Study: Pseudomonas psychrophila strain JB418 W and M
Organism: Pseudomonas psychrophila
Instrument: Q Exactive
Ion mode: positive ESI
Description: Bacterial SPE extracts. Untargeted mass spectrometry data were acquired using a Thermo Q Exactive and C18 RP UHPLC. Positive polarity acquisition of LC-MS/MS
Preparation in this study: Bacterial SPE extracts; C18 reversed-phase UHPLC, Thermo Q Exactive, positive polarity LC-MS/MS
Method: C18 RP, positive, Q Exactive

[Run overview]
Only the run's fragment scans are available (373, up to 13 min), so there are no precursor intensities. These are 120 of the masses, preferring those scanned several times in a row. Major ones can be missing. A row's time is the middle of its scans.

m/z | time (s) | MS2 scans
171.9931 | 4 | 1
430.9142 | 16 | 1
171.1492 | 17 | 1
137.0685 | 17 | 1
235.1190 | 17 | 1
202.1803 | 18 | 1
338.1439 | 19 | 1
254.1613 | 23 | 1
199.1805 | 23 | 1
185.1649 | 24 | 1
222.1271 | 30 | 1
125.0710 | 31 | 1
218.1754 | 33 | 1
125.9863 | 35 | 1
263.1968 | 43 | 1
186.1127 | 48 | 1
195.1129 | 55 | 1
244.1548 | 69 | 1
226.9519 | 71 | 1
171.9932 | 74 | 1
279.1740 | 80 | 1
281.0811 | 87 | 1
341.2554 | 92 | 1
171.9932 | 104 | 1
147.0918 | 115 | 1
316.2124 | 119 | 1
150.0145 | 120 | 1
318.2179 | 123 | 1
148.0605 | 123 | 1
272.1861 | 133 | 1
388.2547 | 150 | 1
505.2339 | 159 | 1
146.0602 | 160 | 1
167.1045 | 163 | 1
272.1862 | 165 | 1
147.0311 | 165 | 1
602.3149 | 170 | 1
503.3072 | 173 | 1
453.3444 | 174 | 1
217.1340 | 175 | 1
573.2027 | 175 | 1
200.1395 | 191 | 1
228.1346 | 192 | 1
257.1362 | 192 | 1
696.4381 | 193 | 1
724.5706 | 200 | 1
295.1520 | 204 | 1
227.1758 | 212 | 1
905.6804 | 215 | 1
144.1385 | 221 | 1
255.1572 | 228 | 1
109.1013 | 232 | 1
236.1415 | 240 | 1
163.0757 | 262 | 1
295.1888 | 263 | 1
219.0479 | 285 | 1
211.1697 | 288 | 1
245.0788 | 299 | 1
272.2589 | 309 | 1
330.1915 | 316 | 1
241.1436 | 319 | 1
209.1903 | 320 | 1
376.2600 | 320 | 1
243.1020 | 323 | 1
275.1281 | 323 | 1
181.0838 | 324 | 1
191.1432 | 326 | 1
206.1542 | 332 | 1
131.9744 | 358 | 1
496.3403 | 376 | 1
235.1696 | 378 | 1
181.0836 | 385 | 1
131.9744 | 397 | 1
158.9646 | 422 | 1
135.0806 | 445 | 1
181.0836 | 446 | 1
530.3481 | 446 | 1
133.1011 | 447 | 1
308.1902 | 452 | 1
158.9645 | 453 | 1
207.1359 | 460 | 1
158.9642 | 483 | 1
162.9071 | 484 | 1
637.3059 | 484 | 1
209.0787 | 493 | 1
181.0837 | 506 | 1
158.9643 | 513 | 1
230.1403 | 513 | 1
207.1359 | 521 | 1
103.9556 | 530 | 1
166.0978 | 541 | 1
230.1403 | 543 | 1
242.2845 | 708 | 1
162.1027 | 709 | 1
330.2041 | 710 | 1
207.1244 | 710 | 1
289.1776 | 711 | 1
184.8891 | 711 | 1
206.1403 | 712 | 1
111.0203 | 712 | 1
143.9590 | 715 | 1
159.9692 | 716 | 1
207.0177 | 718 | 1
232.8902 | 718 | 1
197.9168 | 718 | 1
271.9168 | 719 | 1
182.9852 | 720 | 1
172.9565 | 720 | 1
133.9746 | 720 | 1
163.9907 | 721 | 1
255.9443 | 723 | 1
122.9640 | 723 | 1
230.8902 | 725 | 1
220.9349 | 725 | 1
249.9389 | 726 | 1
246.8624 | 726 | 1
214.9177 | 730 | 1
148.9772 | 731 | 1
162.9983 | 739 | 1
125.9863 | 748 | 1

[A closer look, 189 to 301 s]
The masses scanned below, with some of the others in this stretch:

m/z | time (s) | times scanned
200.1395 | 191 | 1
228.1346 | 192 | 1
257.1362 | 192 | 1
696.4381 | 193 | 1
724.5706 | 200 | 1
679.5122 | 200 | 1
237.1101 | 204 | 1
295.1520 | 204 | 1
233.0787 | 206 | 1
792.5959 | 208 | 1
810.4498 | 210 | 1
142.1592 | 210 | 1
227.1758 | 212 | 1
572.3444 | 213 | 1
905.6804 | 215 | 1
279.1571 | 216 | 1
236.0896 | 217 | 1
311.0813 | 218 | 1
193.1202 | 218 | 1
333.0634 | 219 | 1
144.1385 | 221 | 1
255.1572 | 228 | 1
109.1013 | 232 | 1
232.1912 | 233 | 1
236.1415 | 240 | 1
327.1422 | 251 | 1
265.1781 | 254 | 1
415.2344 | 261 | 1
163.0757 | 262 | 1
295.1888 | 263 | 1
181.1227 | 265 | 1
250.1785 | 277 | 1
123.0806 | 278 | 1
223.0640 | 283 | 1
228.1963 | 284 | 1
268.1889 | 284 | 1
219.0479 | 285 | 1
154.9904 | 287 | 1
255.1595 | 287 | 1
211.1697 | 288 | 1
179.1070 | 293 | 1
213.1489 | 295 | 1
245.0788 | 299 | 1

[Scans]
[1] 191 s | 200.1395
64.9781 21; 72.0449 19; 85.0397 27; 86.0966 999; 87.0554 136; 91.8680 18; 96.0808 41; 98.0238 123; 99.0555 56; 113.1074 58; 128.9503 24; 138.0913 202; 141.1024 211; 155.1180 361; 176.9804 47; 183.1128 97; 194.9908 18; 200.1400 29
Best ion formula, uncertain: C9H18N3O2+. Likely class: Carboxylic acids and derivatives.
Peaks:
86.0966 = C5H12N+
87.0554 = C3H7N2O+
96.0808 = C6H10N+
98.0238 = C4H4NO2+
99.0555 = C4H7N2O+
113.1074 = C6H13N2+ (C3H5NO2 lost)
138.0913 = C8H12NO+ (CH6N2O lost)
141.1024 = C7H13N2O+ (C2H5NO lost)
155.1180 = C8H15N2O+ (CH3NO lost)
183.1128 = C9H15N2O2+ (NH3 lost)
200.1400 = C9H18N3O2+ (precursor)

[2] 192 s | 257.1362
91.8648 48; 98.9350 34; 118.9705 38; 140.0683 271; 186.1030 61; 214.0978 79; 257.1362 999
Best ion formula, uncertain: C11H22NaO5+. Another ion of the same compound would help confirm this.

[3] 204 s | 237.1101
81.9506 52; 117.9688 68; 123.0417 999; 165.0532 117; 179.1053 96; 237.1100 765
Composition C11H18NaO4+; not identified further.
Peaks:
123.0417 = C5H8NaO2+
165.0532 = C7H10NaO3+ (C4H8O lost)
179.1053 = C9H16NaO2+ (C2H2O2 lost)
237.1100 = C11H18NaO4+ (precursor)

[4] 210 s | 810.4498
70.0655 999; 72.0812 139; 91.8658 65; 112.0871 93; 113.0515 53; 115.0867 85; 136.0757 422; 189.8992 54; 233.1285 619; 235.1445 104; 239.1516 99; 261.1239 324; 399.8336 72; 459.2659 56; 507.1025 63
Ion C40H60N9O9+, likely [M+H]+ of C40H59N9O9; structure open. Likely class: Polypeptides.
Peaks:
70.0655 = C4H8N+
72.0812 = C4H10N+
112.0871 = C5H10N3+
115.0867 = C5H11N2O+
136.0757 = C8H10NO+
233.1285 = C13H17N2O2+
235.1445 = C13H19N2O2+
261.1239 = C14H17N2O3+
459.2659 = C29H35N2O3+
Possible structures for C40H59N9O9 [M+H]+ (probability):
0.10 CC(C)CC(NC(=O)C(Cc1ccc(O)cc1)NC(=O)C(CCCN=C(N)N)NC(=O)C(NC(=O)C(Cc1ccc(O)cc1)NC(=O)C1CCCN1)C(C)C)C(=O)O
0.90 other

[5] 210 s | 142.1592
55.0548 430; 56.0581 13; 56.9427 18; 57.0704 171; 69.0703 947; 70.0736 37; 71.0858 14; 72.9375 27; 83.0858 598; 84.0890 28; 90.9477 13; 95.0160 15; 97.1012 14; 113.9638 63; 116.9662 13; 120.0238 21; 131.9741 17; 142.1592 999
Composition C9H20N+; not identified further.
Peaks:
55.0548 = C4H7+ (C5H13N lost)
57.0704 = C4H9+ (C5H11N lost)
69.0703 = C5H9+ (C4H11N lost)
83.0858 = C6H11+ (C3H9N lost)
142.1592 = C9H20N+ (precursor)

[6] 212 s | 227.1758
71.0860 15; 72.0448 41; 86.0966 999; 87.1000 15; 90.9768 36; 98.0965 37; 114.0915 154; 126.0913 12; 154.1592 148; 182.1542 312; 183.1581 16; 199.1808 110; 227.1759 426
Composition C12H23N2O2+; not identified further. Likely class: Carboxylic acids and derivatives.
Peaks:
72.0448 = C3H6NO+
86.0966 = C5H12N+
114.0915 = C6H12NO+
154.1592 = C10H20N+ (C2H3NO2 lost)
182.1542 = C11H20NO+ (CH3NO lost)
199.1808 = C11H23N2O+ (CO lost)
227.1759 = C12H23N2O2+ (precursor)

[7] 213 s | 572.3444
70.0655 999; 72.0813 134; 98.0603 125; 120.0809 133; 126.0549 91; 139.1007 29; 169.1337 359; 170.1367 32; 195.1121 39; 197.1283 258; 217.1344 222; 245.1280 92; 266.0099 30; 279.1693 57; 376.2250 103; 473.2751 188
Tentatively CC(C)CC(NC(=O)C(Cc1ccccc1)NC(=O)C1CCCN1C(=O)C1CCCN1C(=O)C(N)C(C)C)C(=O)O or a related isomer (C30H45N5O6, [M+H]+). Likely class: Polypeptides.
Peaks:
70.0655 = C4H8N+
72.0813 = C4H10N+
98.0603 = C5H8NO+
120.0809 = C8H10N+
126.0549 = C6H8NO2+
169.1337 = C9H17N2O+
197.1283 = C10H17N2O2+
217.1344 = C13H17N2O+
245.1280 = C14H17N2O2+
473.2751 = C25H37N4O5+ (C5H9NO lost)

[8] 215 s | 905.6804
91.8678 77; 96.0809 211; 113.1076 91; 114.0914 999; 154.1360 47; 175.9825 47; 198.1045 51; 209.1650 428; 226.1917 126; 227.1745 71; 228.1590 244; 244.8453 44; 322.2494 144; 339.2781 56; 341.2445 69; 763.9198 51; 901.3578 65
Fragments with one fitting formula: 114.0914 C6H12NO+, 113.1076 C6H13N2+, 96.0809 C6H10N+.

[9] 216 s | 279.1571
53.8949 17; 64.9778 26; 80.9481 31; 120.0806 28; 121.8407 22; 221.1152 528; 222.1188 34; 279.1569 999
Best ion formula, uncertain: C14H24NaO4+.
Peaks:
221.1152 = C11H18NaO3+ (C3H6O lost)
279.1569 = C14H24NaO4+ (precursor)

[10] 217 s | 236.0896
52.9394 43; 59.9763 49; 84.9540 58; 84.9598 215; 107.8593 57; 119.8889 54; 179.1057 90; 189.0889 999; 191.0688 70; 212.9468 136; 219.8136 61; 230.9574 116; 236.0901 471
Ion C10H15NNaO4+, likely [M+Na]+ of C10H15NO4; structure open.

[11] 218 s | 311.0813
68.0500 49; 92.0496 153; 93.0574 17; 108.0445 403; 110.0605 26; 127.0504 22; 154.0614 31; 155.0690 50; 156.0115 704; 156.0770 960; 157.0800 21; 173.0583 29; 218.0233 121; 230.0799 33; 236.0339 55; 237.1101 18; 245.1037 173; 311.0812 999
Neutral formula C12H14N4O4S ([M+H]+); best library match Sulfadimethoxine, SMILES COc1cc(NS(=O)(=O)c2ccc(N)cc2)nc(OC)n1. The isomer Sulfadoxine (COc1ncnc(NS(=O)(=O)c2ccc(N)cc2)c1OC) fits about as well. Belongs to Benzenoids / Benzene and substituted derivatives.
Peaks:
92.0496 = C6H6N+
108.0445 = C6H6NO+
110.0605 = C6H8NO+
127.0504 = C5H7N2O2+
154.0614 = C6H8N3O2+
156.0115 = C6H6NO2S+
156.0770 = C6H10N3O2+
218.0233 = C6H8N3O4S+ (C6H7N lost)
245.1037 = C12H13N4O2+ (H2O2S lost)
311.0812 = C12H15N4O4S+ (precursor)

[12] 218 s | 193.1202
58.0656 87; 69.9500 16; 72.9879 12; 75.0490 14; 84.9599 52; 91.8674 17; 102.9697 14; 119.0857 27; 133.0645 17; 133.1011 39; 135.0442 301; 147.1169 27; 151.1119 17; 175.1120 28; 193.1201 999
Fragments with one fitting formula: 151.1119 C10H15O+, 119.0857 C9H11+, 58.0656 C3H8N+.

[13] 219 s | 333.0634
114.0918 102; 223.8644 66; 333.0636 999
Elutes with scan 11, and the two masses fit one molecule, C12H14N4O4S, as [M+H]+ there and [M+Na]+ here. [M+Na]+ of C12H14N4O4S, probably Sulfadimethoxine, COc1cc(NS(=O)(=O)c2ccc(N)cc2)nc(OC)n1. Likely class: Benzene and substituted derivatives. Another ion of the same compound would help confirm this.
Peaks:
114.0918 = C6H12NO+
333.0636 = C12H14N4NaO4S+ (precursor)

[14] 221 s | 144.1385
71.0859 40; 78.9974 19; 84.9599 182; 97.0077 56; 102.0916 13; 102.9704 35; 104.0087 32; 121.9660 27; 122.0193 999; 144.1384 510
Composition C8H18NO+; not identified further. Much of the strong signal is not assigned to this ion.

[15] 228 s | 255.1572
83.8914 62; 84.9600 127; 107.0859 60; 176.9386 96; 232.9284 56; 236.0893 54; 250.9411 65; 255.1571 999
Best ion formula, uncertain: C12H24NaO4+. Another ion of the same compound would help confirm this.

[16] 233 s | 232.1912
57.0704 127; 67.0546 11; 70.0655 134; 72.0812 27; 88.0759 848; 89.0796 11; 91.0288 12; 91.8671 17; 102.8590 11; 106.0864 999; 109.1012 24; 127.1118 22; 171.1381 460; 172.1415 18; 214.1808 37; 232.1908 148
[M+H]+ of C12H25NO3, probably N,N-bis(2-hydroxyethyl)octanamide, CCCCCCCC(=O)N(CCO)CCO. Likely class: Fatty Acyls.
Peaks:
57.0704 = C4H9+ (piece *CCCC)
70.0655 = C4H8N+
88.0759 = C4H10NO+
106.0864 = C4H12NO2+ (piece *N(CCO)CCO)
171.1381 = C10H19O2+ (C2H7NO lost)
232.1908 = C12H26NO3+ (precursor)
Possible structures for C12H25NO3 [M+H]+ (probability):
0.78 N,N-bis(2-hydroxyethyl)octanamide, CCCCCCCC(=O)N(CCO)CCO
0.22 other

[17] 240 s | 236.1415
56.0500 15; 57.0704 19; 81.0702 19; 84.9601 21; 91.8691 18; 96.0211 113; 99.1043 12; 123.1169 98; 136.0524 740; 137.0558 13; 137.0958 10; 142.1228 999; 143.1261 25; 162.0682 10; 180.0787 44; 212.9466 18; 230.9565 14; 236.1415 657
Formula candidates: C10H23NO3P+, score 0.11. Fragments with one fitting formula: 142.1228 C8H16NO+.

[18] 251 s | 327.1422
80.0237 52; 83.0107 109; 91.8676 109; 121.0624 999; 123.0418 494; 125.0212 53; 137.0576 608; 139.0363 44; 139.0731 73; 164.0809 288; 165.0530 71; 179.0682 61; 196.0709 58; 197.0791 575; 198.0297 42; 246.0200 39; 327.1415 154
Ion C14H24NaO7+, likely [M+Na]+ of C14H24O7; structure open.
Peaks:
83.0107 = C2H4NaO2+
121.0624 = C6H10NaO+
123.0418 = C5H8NaO2+
125.0212 = C4H6NaO3+
137.0576 = C6H10NaO2+
139.0363 = C5H8NaO3+
139.0731 = C6H12NaO2+
165.0530 = C7H10NaO3+
179.0682 = C8H12NaO3+
197.0791 = C8H14NaO4+
327.1415 = C14H24NaO7+ (precursor)

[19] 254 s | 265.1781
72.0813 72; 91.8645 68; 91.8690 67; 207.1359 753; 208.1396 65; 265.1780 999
Best ion formula, uncertain: C14H26NaO3+. This scan alone may not settle the call.
Peaks:
207.1359 = C11H20NaO2+ (C3H6O lost)
265.1780 = C14H26NaO3+ (precursor)

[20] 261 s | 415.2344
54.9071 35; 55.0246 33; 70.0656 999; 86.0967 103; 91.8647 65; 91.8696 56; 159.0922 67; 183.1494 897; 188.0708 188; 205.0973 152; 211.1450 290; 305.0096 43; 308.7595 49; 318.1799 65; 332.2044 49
Ion C22H31N4O4+, likely [M+H]+ of C22H30N4O4; structure open.
Peaks:
70.0656 = C4H8N+
86.0967 = C5H12N+
159.0922 = C10H11N2+
183.1494 = C10H19N2O+
188.0708 = C11H10NO2+
205.0973 = C11H13N2O2+
211.1450 = C11H19N2O2+
Possible structures for C22H30N4O4 [M+H]+ (probability):
0.23 CC(C)CC(NC(=O)C1CCCN1)C(=O)NC(Cc1c[nH]c2ccccc12)C(=O)O
0.10 CCC(C)C(NC(=O)C1CCCN1)C(=O)NC(Cc1c[nH]c2ccccc12)C(=O)O
0.67 other

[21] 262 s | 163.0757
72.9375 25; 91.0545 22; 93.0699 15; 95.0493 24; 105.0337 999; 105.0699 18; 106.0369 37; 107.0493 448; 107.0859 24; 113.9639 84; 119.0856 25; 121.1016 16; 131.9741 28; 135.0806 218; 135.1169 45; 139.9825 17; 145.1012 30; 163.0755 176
Composition C10H11O2+; not identified further.
Peaks:
105.0337 = C7H5O+ (C3H6O lost)
107.0493 = C7H7O+ (C3H4O lost)
135.0806 = C9H11O+ (CO lost)
163.0755 = C10H11O2+ (precursor)

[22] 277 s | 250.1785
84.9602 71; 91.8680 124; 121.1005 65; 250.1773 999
Composition C13H25NNaO2+; not identified further. Another ion of the same compound would help confirm this.

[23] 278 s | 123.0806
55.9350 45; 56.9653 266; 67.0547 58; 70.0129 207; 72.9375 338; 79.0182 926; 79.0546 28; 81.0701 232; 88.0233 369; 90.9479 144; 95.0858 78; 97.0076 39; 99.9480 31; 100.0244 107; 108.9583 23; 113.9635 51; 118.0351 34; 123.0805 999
Ion C8H11O+, likely [M+H]+ of C8H10O; structure open.

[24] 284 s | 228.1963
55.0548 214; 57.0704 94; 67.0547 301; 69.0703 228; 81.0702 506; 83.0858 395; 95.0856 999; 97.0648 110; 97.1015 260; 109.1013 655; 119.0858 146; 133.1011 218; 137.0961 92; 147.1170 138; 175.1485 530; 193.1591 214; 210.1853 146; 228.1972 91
Composition C13H26NO2+; not identified further. Likely class: Fatty Acyls.
Peaks:
55.0548 = C4H7+
57.0704 = C4H9+
67.0547 = C5H7+
69.0703 = C5H9+
81.0702 = C6H9+
83.0858 = C6H11+
95.0856 = C7H11+
97.0648 = C6H9O+
97.1015 = C7H13+
109.1013 = C8H13+
119.0858 = C9H11+
133.1011 = C10H13+
147.1170 = C11H15+
175.1485 = C13H19+ (2 H2O + NH3 lost)
193.1591 = C13H21O+ (H2O + NH3 lost)
210.1853 = C13H24NO+ (H2O lost)
228.1972 = C13H26NO2+ (precursor)

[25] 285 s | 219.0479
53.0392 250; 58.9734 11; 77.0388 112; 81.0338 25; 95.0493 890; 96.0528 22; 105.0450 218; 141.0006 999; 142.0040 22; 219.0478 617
[M+H]+ of C12H10O2S, probably Diphenylsulfone, O=S(=O)(c1ccccc1)c1ccccc1. Likely class: Benzene and substituted derivatives.
Peaks:
53.0392 = C4H5+
77.0388 = C6H5+ phenyl
95.0493 = C6H7O+
141.0006 = C6H5O2S+ (piece *S(=O)(=O)c1ccccc1)
219.0478 = C12H11O2S+ (precursor)
Possible structures for C12H10O2S [M+H]+ (probability):
0.90 Diphenylsulfone, O=S(=O)(c1ccccc1)c1ccccc1
0.10 other

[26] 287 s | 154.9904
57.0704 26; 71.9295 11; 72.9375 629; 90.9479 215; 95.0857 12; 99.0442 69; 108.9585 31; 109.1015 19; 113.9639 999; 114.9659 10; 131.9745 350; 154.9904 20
Likely inorganic or metal-containing ion.

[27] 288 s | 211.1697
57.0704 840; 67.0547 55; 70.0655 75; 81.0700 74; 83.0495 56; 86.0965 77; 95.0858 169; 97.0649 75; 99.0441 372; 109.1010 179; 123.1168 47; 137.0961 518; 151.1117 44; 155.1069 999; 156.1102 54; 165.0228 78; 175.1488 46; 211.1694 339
Ion C13H23O2+, likely [M+H]+ of C13H22O2; structure open.
Peaks:
57.0704 = C4H9+
67.0547 = C5H7+
81.0700 = C6H9+
83.0495 = C5H7O+
95.0858 = C7H11+
97.0649 = C6H9O+
99.0441 = C5H7O2+
109.1010 = C8H13+
123.1168 = C9H15+ (C4H8O2 lost)
137.0961 = C9H13O+ (C4H10O lost)
151.1117 = C10H15O+ (C3H8O lost)
155.1069 = C9H15O2+ (C4H8 lost)
175.1488 = C13H19+ (2 H2O lost)
211.1694 = C13H23O2+ (precursor)
Possible structures for C13H22O2 [M+H]+ (probability):
0.06 4,5-ditert-butylcyclopentane-1,3-dione, CC(C)(C)C1C(=O)CC(=O)C1C(C)(C)C
0.04 4-tert-butyl-4-hydroxy-3,5,5-trimethylcyclohex-2-en-1-one, CC1=CC(=O)CC(C)(C)C1(O)C(C)(C)C
0.90 other

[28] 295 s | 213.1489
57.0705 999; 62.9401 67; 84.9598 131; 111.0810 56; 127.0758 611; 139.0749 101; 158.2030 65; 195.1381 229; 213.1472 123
Composition C12H21O3+; not identified further.
Peaks:
57.0705 = C4H9+
111.0810 = C7H11O+
127.0758 = C7H11O2+ (C5H10O lost)
139.0749 = C8H11O2+ (C4H10O lost)
195.1381 = C12H19O2+ (H2O lost)
213.1472 = C12H21O3+ (precursor)

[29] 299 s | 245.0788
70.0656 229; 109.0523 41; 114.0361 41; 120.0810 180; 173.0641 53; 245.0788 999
Fragments with one fitting formula: 70.0656 C4H8N+.

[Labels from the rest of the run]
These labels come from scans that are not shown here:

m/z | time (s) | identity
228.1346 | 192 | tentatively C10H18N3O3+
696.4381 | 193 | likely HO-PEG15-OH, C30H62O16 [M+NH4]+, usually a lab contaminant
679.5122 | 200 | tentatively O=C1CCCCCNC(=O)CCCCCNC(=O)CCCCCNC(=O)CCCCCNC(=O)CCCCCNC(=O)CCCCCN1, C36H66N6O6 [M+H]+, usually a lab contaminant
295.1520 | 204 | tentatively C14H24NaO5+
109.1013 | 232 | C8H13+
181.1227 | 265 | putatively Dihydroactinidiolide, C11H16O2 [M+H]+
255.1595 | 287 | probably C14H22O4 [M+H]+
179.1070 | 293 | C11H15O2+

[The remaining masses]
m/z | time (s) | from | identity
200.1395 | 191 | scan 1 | tentatively C9H18N3O2+
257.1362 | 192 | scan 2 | tentatively C11H22NaO5+
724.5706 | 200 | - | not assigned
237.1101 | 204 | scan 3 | C11H18NaO4+
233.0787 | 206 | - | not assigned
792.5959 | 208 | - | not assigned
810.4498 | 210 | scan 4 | probably C40H59N9O9 [M+H]+
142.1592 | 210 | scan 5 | C9H20N+
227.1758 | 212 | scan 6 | C12H23N2O2+
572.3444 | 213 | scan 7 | tentatively CC(C)CC(NC(=O)C(Cc1ccccc1)NC(=O)C1CCCN1C(=O)C1CCCN1C(=O)C(N)C(C)C)C(=O)O or an isomer, C30H45N5O6 [M+H]+
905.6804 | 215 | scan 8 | not assigned
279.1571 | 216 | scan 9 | tentatively C14H24NaO4+
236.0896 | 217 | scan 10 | probably C10H15NO4 [M+Na]+
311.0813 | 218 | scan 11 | putatively Sulfadimethoxine or an isomer, C12H14N4O4S [M+H]+, often an added standard
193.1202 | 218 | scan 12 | not assigned
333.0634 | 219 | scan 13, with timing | probably [M+Na]+ of the molecule that gives 311.0813 (putatively Sulfadimethoxine or an isomer), often an added standard
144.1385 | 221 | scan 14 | probably C8H18NO+ (the spectrum may be mixed)
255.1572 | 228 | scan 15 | tentatively C12H24NaO4+
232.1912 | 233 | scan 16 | likely N,N-bis(2-hydroxyethyl)octanamide, C12H25NO3 [M+H]+, usually a lab contaminant
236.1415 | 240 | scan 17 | not assigned
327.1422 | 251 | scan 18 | probably C14H24O7 [M+Na]+
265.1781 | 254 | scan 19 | tentatively C14H26NaO3+
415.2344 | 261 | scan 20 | probably C22H30N4O4 [M+H]+
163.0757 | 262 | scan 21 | C10H11O2+
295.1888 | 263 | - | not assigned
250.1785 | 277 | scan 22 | probably C13H25NNaO2+
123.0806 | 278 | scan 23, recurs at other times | probably C8H10O [M+H]+ (perhaps background, or a peak's tail)
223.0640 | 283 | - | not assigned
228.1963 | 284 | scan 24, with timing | probably [M+NH4]+ of the molecule that gives 211.1697 (C13H22O2)
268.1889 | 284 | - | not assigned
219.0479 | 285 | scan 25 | likely Diphenylsulfone, C12H10O2S [M+H]+, usually a lab contaminant
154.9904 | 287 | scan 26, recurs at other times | probably an inorganic or metal-containing ion (perhaps background, or a peak's tail)
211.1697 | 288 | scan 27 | probably C13H22O2 [M+H]+
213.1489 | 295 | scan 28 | C12H21O3+
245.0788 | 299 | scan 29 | not assigned

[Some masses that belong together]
- At 218 s, 2 masses probably come from one molecule, putatively Sulfadimethoxine or an isomer (C12H14N4O4S), often an added standard: 311.0813 [M+H]+ and 333.0634 [M+Na]+.
- At 288 s, 2 masses probably come from one molecule, C13H22O2: 211.1697 [M+H]+ and 228.1963 [M+NH4]+.